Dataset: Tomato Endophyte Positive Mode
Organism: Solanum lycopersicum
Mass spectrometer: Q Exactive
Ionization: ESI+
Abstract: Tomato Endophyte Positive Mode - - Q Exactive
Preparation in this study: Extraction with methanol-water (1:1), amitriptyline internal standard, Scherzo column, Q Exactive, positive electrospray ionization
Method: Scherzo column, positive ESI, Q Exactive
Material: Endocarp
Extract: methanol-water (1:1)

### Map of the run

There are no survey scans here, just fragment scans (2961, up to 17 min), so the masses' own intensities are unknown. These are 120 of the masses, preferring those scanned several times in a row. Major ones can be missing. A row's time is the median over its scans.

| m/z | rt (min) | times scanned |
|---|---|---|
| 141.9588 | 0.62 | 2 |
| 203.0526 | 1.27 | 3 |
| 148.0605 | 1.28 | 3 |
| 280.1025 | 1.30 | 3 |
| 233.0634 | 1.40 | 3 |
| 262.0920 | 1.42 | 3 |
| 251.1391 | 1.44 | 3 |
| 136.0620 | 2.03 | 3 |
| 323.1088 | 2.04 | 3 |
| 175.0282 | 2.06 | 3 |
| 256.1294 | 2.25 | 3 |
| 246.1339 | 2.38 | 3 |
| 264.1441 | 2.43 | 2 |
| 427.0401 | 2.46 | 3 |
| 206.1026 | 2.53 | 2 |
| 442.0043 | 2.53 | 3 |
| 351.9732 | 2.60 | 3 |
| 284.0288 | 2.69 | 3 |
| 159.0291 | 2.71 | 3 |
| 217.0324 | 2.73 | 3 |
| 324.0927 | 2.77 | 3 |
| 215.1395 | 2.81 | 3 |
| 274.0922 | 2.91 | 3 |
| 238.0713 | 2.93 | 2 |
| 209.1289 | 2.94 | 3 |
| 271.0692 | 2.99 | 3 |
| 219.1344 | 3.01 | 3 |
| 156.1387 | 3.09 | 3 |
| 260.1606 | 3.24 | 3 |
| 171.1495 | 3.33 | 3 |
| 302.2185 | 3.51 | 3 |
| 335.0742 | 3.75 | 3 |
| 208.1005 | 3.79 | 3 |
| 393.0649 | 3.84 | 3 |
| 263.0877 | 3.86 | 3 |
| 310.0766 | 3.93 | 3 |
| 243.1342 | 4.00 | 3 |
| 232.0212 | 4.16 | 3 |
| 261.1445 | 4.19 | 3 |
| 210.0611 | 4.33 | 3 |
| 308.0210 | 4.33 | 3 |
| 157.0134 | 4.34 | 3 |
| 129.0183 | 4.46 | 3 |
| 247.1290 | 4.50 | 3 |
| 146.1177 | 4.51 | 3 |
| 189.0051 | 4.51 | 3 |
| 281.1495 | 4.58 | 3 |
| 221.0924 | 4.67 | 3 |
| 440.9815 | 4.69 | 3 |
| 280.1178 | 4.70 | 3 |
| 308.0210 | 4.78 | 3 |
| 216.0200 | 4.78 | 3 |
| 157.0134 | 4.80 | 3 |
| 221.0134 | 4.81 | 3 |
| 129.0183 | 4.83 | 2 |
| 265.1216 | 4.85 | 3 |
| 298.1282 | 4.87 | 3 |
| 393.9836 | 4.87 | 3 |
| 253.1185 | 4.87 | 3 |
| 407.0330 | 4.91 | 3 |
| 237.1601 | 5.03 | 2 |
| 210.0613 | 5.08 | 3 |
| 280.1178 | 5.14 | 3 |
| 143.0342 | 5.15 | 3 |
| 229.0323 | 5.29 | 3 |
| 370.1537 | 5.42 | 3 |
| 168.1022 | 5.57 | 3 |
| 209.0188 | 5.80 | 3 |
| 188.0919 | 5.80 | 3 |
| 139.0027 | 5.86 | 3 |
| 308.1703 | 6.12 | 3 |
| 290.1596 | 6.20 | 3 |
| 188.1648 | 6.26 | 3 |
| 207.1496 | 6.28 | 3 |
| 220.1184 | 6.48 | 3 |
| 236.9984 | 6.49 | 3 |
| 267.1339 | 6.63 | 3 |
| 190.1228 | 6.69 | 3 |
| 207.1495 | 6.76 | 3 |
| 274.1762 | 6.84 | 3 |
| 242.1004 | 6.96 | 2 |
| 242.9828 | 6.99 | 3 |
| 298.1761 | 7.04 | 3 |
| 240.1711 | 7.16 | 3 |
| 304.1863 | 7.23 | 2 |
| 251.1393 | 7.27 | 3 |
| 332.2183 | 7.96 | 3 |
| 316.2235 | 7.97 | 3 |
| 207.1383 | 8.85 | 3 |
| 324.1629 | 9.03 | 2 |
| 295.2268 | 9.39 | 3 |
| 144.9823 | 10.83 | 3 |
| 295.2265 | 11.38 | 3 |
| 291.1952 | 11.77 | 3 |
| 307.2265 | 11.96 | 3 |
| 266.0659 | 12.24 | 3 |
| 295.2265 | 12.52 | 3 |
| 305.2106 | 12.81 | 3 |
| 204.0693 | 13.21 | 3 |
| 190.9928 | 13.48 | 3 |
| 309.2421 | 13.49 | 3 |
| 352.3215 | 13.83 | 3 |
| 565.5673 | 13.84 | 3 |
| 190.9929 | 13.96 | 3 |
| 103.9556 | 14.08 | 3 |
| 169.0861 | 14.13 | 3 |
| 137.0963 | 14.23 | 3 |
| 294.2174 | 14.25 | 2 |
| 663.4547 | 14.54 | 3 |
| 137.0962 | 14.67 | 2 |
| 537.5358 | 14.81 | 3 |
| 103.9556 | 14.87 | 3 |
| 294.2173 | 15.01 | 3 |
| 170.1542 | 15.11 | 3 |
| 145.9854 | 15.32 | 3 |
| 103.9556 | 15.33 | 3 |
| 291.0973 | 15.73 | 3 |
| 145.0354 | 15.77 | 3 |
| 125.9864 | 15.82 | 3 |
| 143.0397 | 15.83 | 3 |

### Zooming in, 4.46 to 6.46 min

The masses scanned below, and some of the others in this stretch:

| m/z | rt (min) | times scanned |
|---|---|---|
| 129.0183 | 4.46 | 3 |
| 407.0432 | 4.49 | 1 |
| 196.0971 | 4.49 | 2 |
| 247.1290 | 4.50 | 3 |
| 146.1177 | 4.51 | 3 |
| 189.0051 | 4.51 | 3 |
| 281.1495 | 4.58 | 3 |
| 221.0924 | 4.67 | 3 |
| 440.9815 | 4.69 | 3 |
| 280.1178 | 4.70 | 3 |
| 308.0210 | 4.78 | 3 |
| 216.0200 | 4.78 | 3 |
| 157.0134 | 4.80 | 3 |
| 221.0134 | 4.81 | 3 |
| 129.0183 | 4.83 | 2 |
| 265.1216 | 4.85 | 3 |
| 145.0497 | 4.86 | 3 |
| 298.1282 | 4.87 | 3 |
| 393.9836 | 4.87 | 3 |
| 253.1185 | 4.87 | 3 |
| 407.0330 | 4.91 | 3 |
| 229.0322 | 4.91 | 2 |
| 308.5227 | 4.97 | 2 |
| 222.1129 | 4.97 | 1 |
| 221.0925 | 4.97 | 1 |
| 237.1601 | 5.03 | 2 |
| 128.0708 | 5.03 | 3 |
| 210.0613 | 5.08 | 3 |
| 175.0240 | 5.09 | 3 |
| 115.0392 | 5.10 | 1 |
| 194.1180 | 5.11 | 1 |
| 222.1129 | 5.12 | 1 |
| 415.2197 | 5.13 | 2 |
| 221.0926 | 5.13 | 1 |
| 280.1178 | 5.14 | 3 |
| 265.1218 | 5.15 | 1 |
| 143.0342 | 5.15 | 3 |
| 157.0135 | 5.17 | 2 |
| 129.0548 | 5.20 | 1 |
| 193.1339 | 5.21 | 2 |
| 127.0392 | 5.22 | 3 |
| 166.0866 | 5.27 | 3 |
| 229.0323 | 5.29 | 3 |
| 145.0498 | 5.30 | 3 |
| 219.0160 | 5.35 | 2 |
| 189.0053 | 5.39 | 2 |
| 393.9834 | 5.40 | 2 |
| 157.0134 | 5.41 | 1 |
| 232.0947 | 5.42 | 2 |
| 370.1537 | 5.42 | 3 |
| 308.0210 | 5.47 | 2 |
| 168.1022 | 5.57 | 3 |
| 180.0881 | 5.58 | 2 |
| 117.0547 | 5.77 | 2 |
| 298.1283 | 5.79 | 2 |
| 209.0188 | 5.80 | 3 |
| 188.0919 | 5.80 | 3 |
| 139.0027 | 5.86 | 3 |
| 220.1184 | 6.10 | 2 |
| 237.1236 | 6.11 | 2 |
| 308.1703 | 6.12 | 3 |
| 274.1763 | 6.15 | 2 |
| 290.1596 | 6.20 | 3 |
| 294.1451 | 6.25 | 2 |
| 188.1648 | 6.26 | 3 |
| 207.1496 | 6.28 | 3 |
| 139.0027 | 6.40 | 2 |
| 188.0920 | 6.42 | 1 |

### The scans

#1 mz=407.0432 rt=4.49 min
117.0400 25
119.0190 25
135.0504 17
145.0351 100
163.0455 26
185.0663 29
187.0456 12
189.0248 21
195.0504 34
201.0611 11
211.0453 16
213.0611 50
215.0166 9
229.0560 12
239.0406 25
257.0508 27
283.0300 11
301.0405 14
Composition C12H16NaO14+; not identified further. Class: Carboxylic acids and derivatives. Another ion of the same compound would help confirm this.
Peaks:
  185.0663 = C5H13O7+
  187.0456 = C4H11O8+
  195.0504 = C6H11O7+
  201.0611 = C5H13O8+
  211.0453 = C6H11O8+
  213.0611 = C6H13O8+
  215.0166 = C6H8NaO7+
  229.0560 = C6H13O9+
  239.0406 = C7H11O9+
  257.0508 = C7H13O10+
  283.0300 = C8H11O11+
  301.0405 = C8H13O12+

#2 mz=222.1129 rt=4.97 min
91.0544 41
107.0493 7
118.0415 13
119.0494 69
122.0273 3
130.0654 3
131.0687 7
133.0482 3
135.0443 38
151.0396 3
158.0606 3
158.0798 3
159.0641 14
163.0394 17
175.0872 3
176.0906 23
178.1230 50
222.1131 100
Composition C12H16NO3+; not identified further.
Peaks:
  91.0544 = C7H7+
  107.0493 = C7H7O+
  118.0415 = C8H6O+•
  119.0494 = C8H7O+
  135.0443 = C8H7O2+ loss of C4H9NO
  151.0396 = C8H7O3+ loss of C4H9N
  163.0394 = C9H7O3+ loss of C3H9N
  178.1230 = C11H16NO+ loss of CO2
  222.1131 = C12H16NO3+ precursor

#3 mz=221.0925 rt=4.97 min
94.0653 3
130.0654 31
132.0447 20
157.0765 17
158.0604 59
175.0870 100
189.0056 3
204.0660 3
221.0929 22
Likely formula C11H12N2O3 ([M+H]+, ion C11H13N2O3+). Class: Indoles and derivatives.
Candidates for C11H12N2O3 [M+H]+, with the chance of each:
  Oxindolylalanine, NC(CC1C(=O)Nc2ccccc21)C(=O)O 0.59
  O=C(O)C1CC2c3ccccc3NOC2N1 0.04
  2-(3-amino-2-oxo-3,4-dihydro-1H-quinolin-4-yl)acetic acid, NC1C(=O)Nc2ccccc2C1CC(=O)O 0.04
  O=C(O)C1CC2(O)c3ccccc3NC2N1 0.03
  other 0.30
Peaks:
  130.0654 = C9H8N+ loss of C2H5NO3
  132.0447 = C8H6NO+ loss of C3H7NO2
  157.0765 = C10H9N2+ loss of CH2O2 + H2O
  158.0604 = C10H8NO+ loss of CH5NO2
  175.0870 = C10H11N2O+ loss of CH2O2
  221.0929 = C11H13N2O3+ precursor

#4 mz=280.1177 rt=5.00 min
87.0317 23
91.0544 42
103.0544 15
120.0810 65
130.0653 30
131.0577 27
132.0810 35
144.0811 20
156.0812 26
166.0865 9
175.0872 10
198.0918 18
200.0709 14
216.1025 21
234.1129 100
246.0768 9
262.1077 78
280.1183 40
Tentative composition C14H18NO5+.
Peaks:
  91.0544 = C7H7+
  103.0544 = C8H7+
  120.0810 = C8H10N+
  130.0653 = C9H8N+
  132.0810 = C9H10N+
  144.0811 = C10H10N+
  156.0812 = C11H10N+
  166.0865 = C9H12NO2+
  198.0918 = C13H12NO+
  200.0709 = C12H10NO2+
  216.1025 = C13H14NO2+ loss of CH2O2 + H2O
  234.1129 = C13H16NO3+ loss of CH2O2
  246.0768 = C13H12NO4+
  262.1077 = C14H16NO4+ loss of H2O
  280.1183 = C14H18NO5+ precursor

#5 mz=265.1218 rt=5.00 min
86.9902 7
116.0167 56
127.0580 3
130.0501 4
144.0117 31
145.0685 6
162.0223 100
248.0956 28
Composition C10H21N2O4S+; not identified further. Class: Carboxylic acids and derivatives.
Candidates for C10H20N2O4S [M+H]+, with the chance of each:
  3-methylbutanol-cysteinylglycinezwitterion, CC(C)(CCO)SCC(N)C(=O)NCC(=O)O 0.17
  other 0.83
Peaks:
  86.9902 = C3H3OS+
  116.0167 = C4H6NOS+
  130.0501 = C5H8NO3+
  144.0117 = C5H6NO2S+
  145.0685 = C7H13OS+
  162.0223 = C5H8NO3S+
  248.0956 = C10H18NO4S+ loss of NH3

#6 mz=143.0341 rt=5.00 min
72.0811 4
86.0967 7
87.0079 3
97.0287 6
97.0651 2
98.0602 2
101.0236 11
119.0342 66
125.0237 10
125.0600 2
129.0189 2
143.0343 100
The ion is best explained as C6H7O4+.
Peaks:
  87.0079 = C3H3O3+ loss of C3H4O
  97.0287 = C5H5O2+ loss of CH2O2
  101.0236 = C4H5O3+ loss of C2H2O
  125.0237 = C6H5O3+ loss of H2O
  143.0343 = C6H7O4+ precursor

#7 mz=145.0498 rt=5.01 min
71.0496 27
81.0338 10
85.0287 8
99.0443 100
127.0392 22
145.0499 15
Composition C6H9O4+; not identified further.
Peaks:
  71.0496 = C4H7O+ loss of C2H2O3
  81.0338 = C5H5O+ loss of CH2O2 + H2O
  85.0287 = C4H5O2+ loss of C2H4O2
  99.0443 = C5H7O2+ loss of CH2O2
  127.0392 = C6H7O3+ loss of H2O
  145.0499 = C6H9O4+ precursor

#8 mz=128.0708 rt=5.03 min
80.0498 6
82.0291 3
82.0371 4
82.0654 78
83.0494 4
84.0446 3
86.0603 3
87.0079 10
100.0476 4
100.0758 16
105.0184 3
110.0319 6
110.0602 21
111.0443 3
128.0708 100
Composition C6H10NO2+; not identified further.
Peaks:
  80.0498 = C5H6N+ loss of CH4O2
  82.0291 = C4H4NO+ loss of C2H6O
  82.0654 = C5H8N+ loss of CH2O2
  83.0494 = C5H7O+ loss of CH3NO
  100.0758 = C5H10NO+ loss of CO
  110.0602 = C6H8NO+ loss of H2O
  128.0708 = C6H10NO2+ precursor

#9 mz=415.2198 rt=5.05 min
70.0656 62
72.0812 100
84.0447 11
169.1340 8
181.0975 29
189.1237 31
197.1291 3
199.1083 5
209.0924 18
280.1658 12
Likely formula C18H30N4O7 ([M+H]+, ion C18H31N4O7+). Class: Polypeptides.
Candidates for C18H30N4O7 [M+H]+, with the chance of each:
  CC(NC(=O)C(NC(=O)C1CCCN1C(=O)C(N)CCC(=O)O)C(C)C)C(=O)O (in silico) 0.15
  other 0.85
Peaks:
  70.0656 = C4H8N+
  72.0812 = C4H10N+
  84.0447 = C4H6NO+
  169.1340 = C9H17N2O+
  181.0975 = C9H13N2O2+
  189.1237 = C8H17N2O3+
  199.1083 = C9H15N2O3+
  209.0924 = C10H13N2O3+
  280.1658 = C14H22N3O3+

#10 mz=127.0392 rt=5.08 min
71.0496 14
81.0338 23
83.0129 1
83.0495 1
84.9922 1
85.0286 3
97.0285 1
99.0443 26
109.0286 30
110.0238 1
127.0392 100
Composition C6H7O3+; not identified further.
Peaks:
  71.0496 = C4H7O+ loss of C2O2
  81.0338 = C5H5O+ loss of CH2O2
  83.0129 = C4H3O2+ loss of C2H4O
  83.0495 = C5H7O+ loss of CO2
  84.9922 = C3HO3+ loss of C3H6
  85.0286 = C4H5O2+ loss of C2H2O
  99.0443 = C5H7O2+ loss of CO
  109.0286 = C6H5O2+ loss of H2O
  127.0392 = C6H7O3+ precursor

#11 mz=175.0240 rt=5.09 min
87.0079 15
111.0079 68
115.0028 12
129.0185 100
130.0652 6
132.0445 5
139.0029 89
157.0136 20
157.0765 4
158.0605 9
Composition C6H7O6+; not identified further. Possibly formed in the source.
Peaks:
  87.0079 = C3H3O3+ loss of C3H4O3
  111.0079 = C5H3O3+ loss of CH2O2 + H2O
  115.0028 = C4H3O4+ loss of C2H4O2
  129.0185 = C5H5O4+ loss of CH2O2
  157.0136 = C6H5O5+ loss of H2O

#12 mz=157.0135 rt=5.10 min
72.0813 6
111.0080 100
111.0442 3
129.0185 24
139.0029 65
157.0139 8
Composition C6H5O5+; not identified further. Possibly formed in the source.
Peaks:
  111.0080 = C5H3O3+ loss of CH2O2
  129.0185 = C5H5O4+ loss of CO
  157.0139 = C6H5O5+ precursor

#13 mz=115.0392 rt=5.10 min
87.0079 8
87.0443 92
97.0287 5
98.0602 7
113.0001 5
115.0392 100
Composition C5H7O3+; not identified further.
Peaks:
  87.0079 = C3H3O3+ loss of C2H4
  87.0443 = C4H7O2+ loss of CO
  97.0287 = C5H5O2+ loss of H2O
  115.0392 = C5H7O3+ precursor

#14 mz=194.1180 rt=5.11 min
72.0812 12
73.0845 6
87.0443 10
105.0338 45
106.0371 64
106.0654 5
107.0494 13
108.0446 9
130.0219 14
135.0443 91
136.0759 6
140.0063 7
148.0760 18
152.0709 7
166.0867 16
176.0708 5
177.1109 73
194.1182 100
Composition C11H16NO2+; not identified further.
Peaks:
  72.0812 = C4H10N+
  87.0443 = C4H7O2+
  105.0338 = C7H5O+ loss of C4H11NO
  106.0654 = C7H8N+ loss of C4H8O2
  107.0494 = C7H7O+ loss of C4H9NO
  108.0446 = C6H6NO+ loss of C5H10O
  135.0443 = C8H7O2+ loss of C3H9N
  136.0759 = C8H10NO+ loss of C3H6O
  148.0760 = C9H10NO+ loss of C2H6O
  152.0709 = C8H10NO2+ loss of C3H6
  166.0867 = C9H12NO2+ loss of C2H4
  194.1182 = C11H16NO2+ precursor

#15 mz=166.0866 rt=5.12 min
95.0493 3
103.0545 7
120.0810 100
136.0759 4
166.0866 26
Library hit: Phenylalanine; C9H11NO2; [M+H]+; NC(Cc1ccccc1)C(=O)O. Class: Carboxylic acids and derivatives.
Peaks:
  103.0545 = C8H7+ loss of CH5NO2
  120.0810 = C8H10N+ loss of CH2O2
  166.0866 = C9H12NO2+ precursor

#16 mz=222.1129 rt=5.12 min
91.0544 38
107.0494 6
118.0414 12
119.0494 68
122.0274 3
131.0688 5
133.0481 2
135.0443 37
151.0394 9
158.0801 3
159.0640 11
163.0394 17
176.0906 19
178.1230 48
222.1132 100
Composition C12H16NO3+; not identified further.
Peaks:
  91.0544 = C7H7+
  107.0494 = C7H7O+
  118.0414 = C8H6O+•
  119.0494 = C8H7O+
  135.0443 = C8H7O2+ loss of C4H9NO
  151.0394 = C8H7O3+ loss of C4H9N
  163.0394 = C9H7O3+ loss of C3H9N
  178.1230 = C11H16NO+ loss of CO2
  222.1132 = C12H16NO3+ precursor

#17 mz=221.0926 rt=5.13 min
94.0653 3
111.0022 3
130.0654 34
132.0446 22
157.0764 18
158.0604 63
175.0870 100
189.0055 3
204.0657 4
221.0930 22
Likely formula C11H12N2O3 ([M+H]+, ion C11H13N2O3+). Class: Indoles and derivatives.
Candidates for C11H12N2O3 [M+H]+, with the chance of each:
  Oxindolylalanine, NC(CC1C(=O)Nc2ccccc21)C(=O)O 0.59
  O=C(O)C1CC2c3ccccc3NOC2N1 0.04
  2-(3-amino-2-oxo-3,4-dihydro-1H-quinolin-4-yl)acetic acid, NC1C(=O)Nc2ccccc2C1CC(=O)O 0.04
  O=C(O)C1CC2(O)c3ccccc3NC2N1 0.03
  other 0.30
Peaks:
  130.0654 = C9H8N+ loss of C2H5NO3
  132.0446 = C8H6NO+ loss of C3H7NO2
  157.0764 = C10H9N2+ loss of CH2O2 + H2O
  158.0604 = C10H8NO+ loss of CH5NO2
  175.0870 = C10H11N2O+ loss of CH2O2
  221.0930 = C11H13N2O3+ precursor

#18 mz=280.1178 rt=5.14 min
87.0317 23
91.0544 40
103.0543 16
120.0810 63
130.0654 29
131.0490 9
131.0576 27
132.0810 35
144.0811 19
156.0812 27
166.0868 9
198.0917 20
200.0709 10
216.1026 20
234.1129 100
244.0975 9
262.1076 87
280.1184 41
Tentative composition C14H18NO5+.
Peaks:
  91.0544 = C7H7+
  103.0543 = C8H7+
  120.0810 = C8H10N+
  130.0654 = C9H8N+
  131.0490 = C9H7O+
  132.0810 = C9H10N+
  144.0811 = C10H10N+
  156.0812 = C11H10N+
  166.0868 = C9H12NO2+
  198.0917 = C13H12NO+
  200.0709 = C12H10NO2+
  216.1026 = C13H14NO2+ loss of CH2O2 + H2O
  234.1129 = C13H16NO3+ loss of CH2O2
  244.0975 = C14H14NO3+ loss of 2 H2O
  262.1076 = C14H16NO4+ loss of H2O
  280.1184 = C14H18NO5+ precursor

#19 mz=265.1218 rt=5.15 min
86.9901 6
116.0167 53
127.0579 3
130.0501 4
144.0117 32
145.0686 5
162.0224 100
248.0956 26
Composition C10H21N2O4S+; not identified further. Class: Carboxylic acids and derivatives.
Candidates for C10H20N2O4S [M+H]+, with the chance of each:
  3-methylbutanol-cysteinylglycinezwitterion, CC(C)(CCO)SCC(N)C(=O)NCC(=O)O 0.17
  other 0.83
Peaks:
  86.9901 = C3H3OS+
  116.0167 = C4H6NOS+
  144.0117 = C5H6NO2S+
  145.0686 = C7H13OS+
  162.0224 = C5H8NO3S+
  248.0956 = C10H18NO4S+ loss of NH3

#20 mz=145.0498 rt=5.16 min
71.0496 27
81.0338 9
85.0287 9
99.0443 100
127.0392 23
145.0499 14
Composition C6H9O4+; not identified further.
Peaks:
  71.0496 = C4H7O+ loss of C2H2O3
  81.0338 = C5H5O+ loss of CH2O2 + H2O
  85.0287 = C4H5O2+ loss of C2H4O2
  99.0443 = C5H7O2+ loss of CH2O2
  127.0392 = C6H7O3+ loss of H2O
  145.0499 = C6H9O4+ precursor

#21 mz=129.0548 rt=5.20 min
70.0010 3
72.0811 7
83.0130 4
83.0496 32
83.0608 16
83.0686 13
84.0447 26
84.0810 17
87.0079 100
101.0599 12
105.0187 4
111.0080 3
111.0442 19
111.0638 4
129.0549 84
Neutral losses: H2O to 111.0442, CO to 101.0599, C3H6 to 87.0079, CH2O2 to 83.0496. Small ions: 111.0442 C6H7O2+, 101.0599 C5H9O2+, 87.0079 C3H3O3+, 84.0447 C4H6NO+, 83.0608 C4H7N2+, 83.0496 C5H7O+. Commonly read as 84.0447 (glutamate or glutamine fragment), though other structures fit.

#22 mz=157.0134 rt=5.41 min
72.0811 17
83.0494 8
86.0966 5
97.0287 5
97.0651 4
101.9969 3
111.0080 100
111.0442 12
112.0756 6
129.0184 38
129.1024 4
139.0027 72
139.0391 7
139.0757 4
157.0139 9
Likely formula C6H4O5 ([M+H]+, ion C6H5O5+). A better scan would help confirm this.
Candidates, with the chance of each:
  Aconitic acid, O=C(O)C=C(CC(=O)O)C(=O)O as [M+H-H2O]+ 0.10
  Citric acid, O=C(O)CC(O)(CC(=O)O)C(=O)O as [M+H-2H2O]+ 0.05
  other 0.85
Peaks:
  111.0080 = C5H3O3+ loss of CH2O2
  129.0184 = C5H5O4+ loss of CO
  157.0139 = C6H5O5+ precursor

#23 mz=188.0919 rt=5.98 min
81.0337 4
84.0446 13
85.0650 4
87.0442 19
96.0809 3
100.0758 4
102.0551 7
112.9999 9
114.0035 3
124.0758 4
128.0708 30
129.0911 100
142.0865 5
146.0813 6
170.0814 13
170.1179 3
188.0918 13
Composition C8H14NO4+; not identified further. A better scan would help confirm this.
Peaks:
  84.0446 = C4H6NO+
  87.0442 = C4H7O2+
  102.0551 = C4H8NO2+ loss of C4H6O2
  128.0708 = C6H10NO2+ loss of C2H4O2
  129.0911 = C7H13O2+ loss of CHNO2
  142.0865 = C7H12NO2+ loss of CH2O2
  146.0813 = C6H12NO3+ loss of C2H2O
  170.0814 = C8H12NO3+ loss of H2O
  188.0918 = C8H14NO4+ precursor

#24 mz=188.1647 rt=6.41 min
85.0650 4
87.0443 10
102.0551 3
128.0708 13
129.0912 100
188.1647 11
Likely formula C10H22NO2 ([M]+, ion C10H22NO2+). Class: Organonitrogen compounds.
Peaks:
  85.0650 = C5H9O+
  87.0443 = C4H7O2+
  129.0912 = C7H13O2+ loss of C3H9N
  188.1647 = C10H22NO2+ precursor

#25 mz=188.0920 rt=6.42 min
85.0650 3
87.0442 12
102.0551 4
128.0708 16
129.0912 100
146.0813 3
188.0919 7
Likely formula C8H15NO5 ([M+H-H2O]+, ion C8H14NO4+). Class: Organooxygen compounds. A better scan would help confirm this.
Candidates for C8H15NO5 [M+H-H2O]+, with the chance of each:
  3-acetamido-3,6-dideoxy-glucose, CC(=O)NC1C(O)C(C)OC(O)C1O 0.09
  2-(Acetylamino)-2,6-Dideoxy-Alpha-Galactopyranose, CC(=O)NC1C(O)OC(C)C(O)C1O 0.08
  other 0.83
Peaks:
  87.0442 = C4H7O2+
  128.0708 = C6H10NO2+ loss of C2H4O2
  129.0912 = C7H13O2+ loss of CHNO2
  188.0919 = C8H14NO4+ precursor

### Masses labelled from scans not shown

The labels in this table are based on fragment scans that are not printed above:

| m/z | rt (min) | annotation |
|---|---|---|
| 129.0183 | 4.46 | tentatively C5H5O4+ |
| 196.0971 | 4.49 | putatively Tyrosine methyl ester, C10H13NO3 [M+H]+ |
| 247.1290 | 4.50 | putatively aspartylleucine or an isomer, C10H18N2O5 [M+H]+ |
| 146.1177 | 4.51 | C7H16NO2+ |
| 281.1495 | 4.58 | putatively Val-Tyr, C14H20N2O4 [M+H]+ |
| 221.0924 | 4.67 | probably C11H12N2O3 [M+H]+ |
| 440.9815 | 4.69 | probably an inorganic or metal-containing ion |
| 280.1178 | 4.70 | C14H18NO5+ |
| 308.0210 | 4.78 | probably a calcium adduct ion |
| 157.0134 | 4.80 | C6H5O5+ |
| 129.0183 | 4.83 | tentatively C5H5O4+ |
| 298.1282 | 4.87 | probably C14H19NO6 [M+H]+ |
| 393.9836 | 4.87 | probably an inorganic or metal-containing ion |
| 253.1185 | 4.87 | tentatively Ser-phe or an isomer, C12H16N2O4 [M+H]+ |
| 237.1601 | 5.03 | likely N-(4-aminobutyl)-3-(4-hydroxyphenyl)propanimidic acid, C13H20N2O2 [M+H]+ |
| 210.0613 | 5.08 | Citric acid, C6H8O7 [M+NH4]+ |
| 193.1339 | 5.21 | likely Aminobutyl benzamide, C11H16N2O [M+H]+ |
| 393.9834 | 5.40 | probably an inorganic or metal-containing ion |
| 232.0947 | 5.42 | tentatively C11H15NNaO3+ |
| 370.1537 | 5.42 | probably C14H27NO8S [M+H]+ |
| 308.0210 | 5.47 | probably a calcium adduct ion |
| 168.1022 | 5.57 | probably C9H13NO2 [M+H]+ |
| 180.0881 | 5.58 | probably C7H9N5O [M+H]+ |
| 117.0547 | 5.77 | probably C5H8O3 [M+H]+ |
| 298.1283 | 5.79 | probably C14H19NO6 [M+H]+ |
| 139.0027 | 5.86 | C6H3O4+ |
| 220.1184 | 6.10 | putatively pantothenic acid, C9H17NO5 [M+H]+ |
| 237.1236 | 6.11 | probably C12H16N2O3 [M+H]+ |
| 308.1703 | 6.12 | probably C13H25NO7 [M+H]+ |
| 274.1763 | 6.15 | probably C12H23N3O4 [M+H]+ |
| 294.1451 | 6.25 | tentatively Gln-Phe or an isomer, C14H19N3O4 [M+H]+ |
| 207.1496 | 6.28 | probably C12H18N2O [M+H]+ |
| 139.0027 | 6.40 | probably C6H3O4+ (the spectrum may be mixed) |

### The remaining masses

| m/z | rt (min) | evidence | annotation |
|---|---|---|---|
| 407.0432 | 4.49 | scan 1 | probably C12H16NaO14+ |
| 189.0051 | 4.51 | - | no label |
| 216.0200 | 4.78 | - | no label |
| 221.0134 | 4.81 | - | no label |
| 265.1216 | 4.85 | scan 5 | C10H21N2O4S+ |
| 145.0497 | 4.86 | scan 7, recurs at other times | C6H9O4+ (perhaps background, or a peak's tail) |
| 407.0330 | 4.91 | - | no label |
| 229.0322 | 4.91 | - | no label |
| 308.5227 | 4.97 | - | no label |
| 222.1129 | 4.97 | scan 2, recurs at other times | C12H16NO3+ (perhaps background, or a peak's tail) |
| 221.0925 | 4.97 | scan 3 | probably C11H12N2O3 [M+H]+ |
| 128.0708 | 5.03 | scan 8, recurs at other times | C6H10NO2+ (perhaps background, or a peak's tail) |
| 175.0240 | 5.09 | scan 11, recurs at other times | C6H7O6+ (perhaps background, or a peak's tail) |
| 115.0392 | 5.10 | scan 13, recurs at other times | C5H7O3+ (perhaps background, or a peak's tail) |
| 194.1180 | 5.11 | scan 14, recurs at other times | C11H16NO2+ (perhaps background, or a peak's tail) |
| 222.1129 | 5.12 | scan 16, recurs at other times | C12H16NO3+ (perhaps background, or a peak's tail) |
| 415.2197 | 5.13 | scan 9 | probably C18H30N4O7 [M+H]+ |
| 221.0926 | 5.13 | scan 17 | probably C11H12N2O3 [M+H]+ |
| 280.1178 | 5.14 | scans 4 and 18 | tentatively C14H18NO5+ |
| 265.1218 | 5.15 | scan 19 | C10H21N2O4S+ |
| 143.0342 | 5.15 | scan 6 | C6H7O4+ |
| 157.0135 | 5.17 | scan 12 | C6H5O5+ |
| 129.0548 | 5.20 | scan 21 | no label |
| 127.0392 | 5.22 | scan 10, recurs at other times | C6H7O3+ (perhaps background, or a peak's tail) |
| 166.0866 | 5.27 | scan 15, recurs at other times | putatively Phenylalanine, C9H11NO2 [M+H]+ (perhaps background, or a peak's tail) |
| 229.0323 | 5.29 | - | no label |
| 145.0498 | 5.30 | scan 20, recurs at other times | C6H9O4+ (perhaps background, or a peak's tail) |
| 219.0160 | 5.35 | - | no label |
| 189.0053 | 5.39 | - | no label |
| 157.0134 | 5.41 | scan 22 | probably C6H4O5 [M+H]+ |
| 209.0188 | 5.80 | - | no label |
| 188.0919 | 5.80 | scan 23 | probably C8H14NO4+ |
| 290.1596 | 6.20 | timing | probably [M+H-H2O]+ of the molecule that gives 308.1703 (C13H25NO7) |
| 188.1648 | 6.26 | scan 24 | probably C10H22NO2 [M]+ |
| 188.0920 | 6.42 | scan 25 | probably C8H15NO5 [M+H-H2O]+ |

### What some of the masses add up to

- At 6.12 min, 2 masses probably come from one molecule, C13H25NO7: 308.1703 [M+H]+ and 290.1596 [M+H-H2O]+.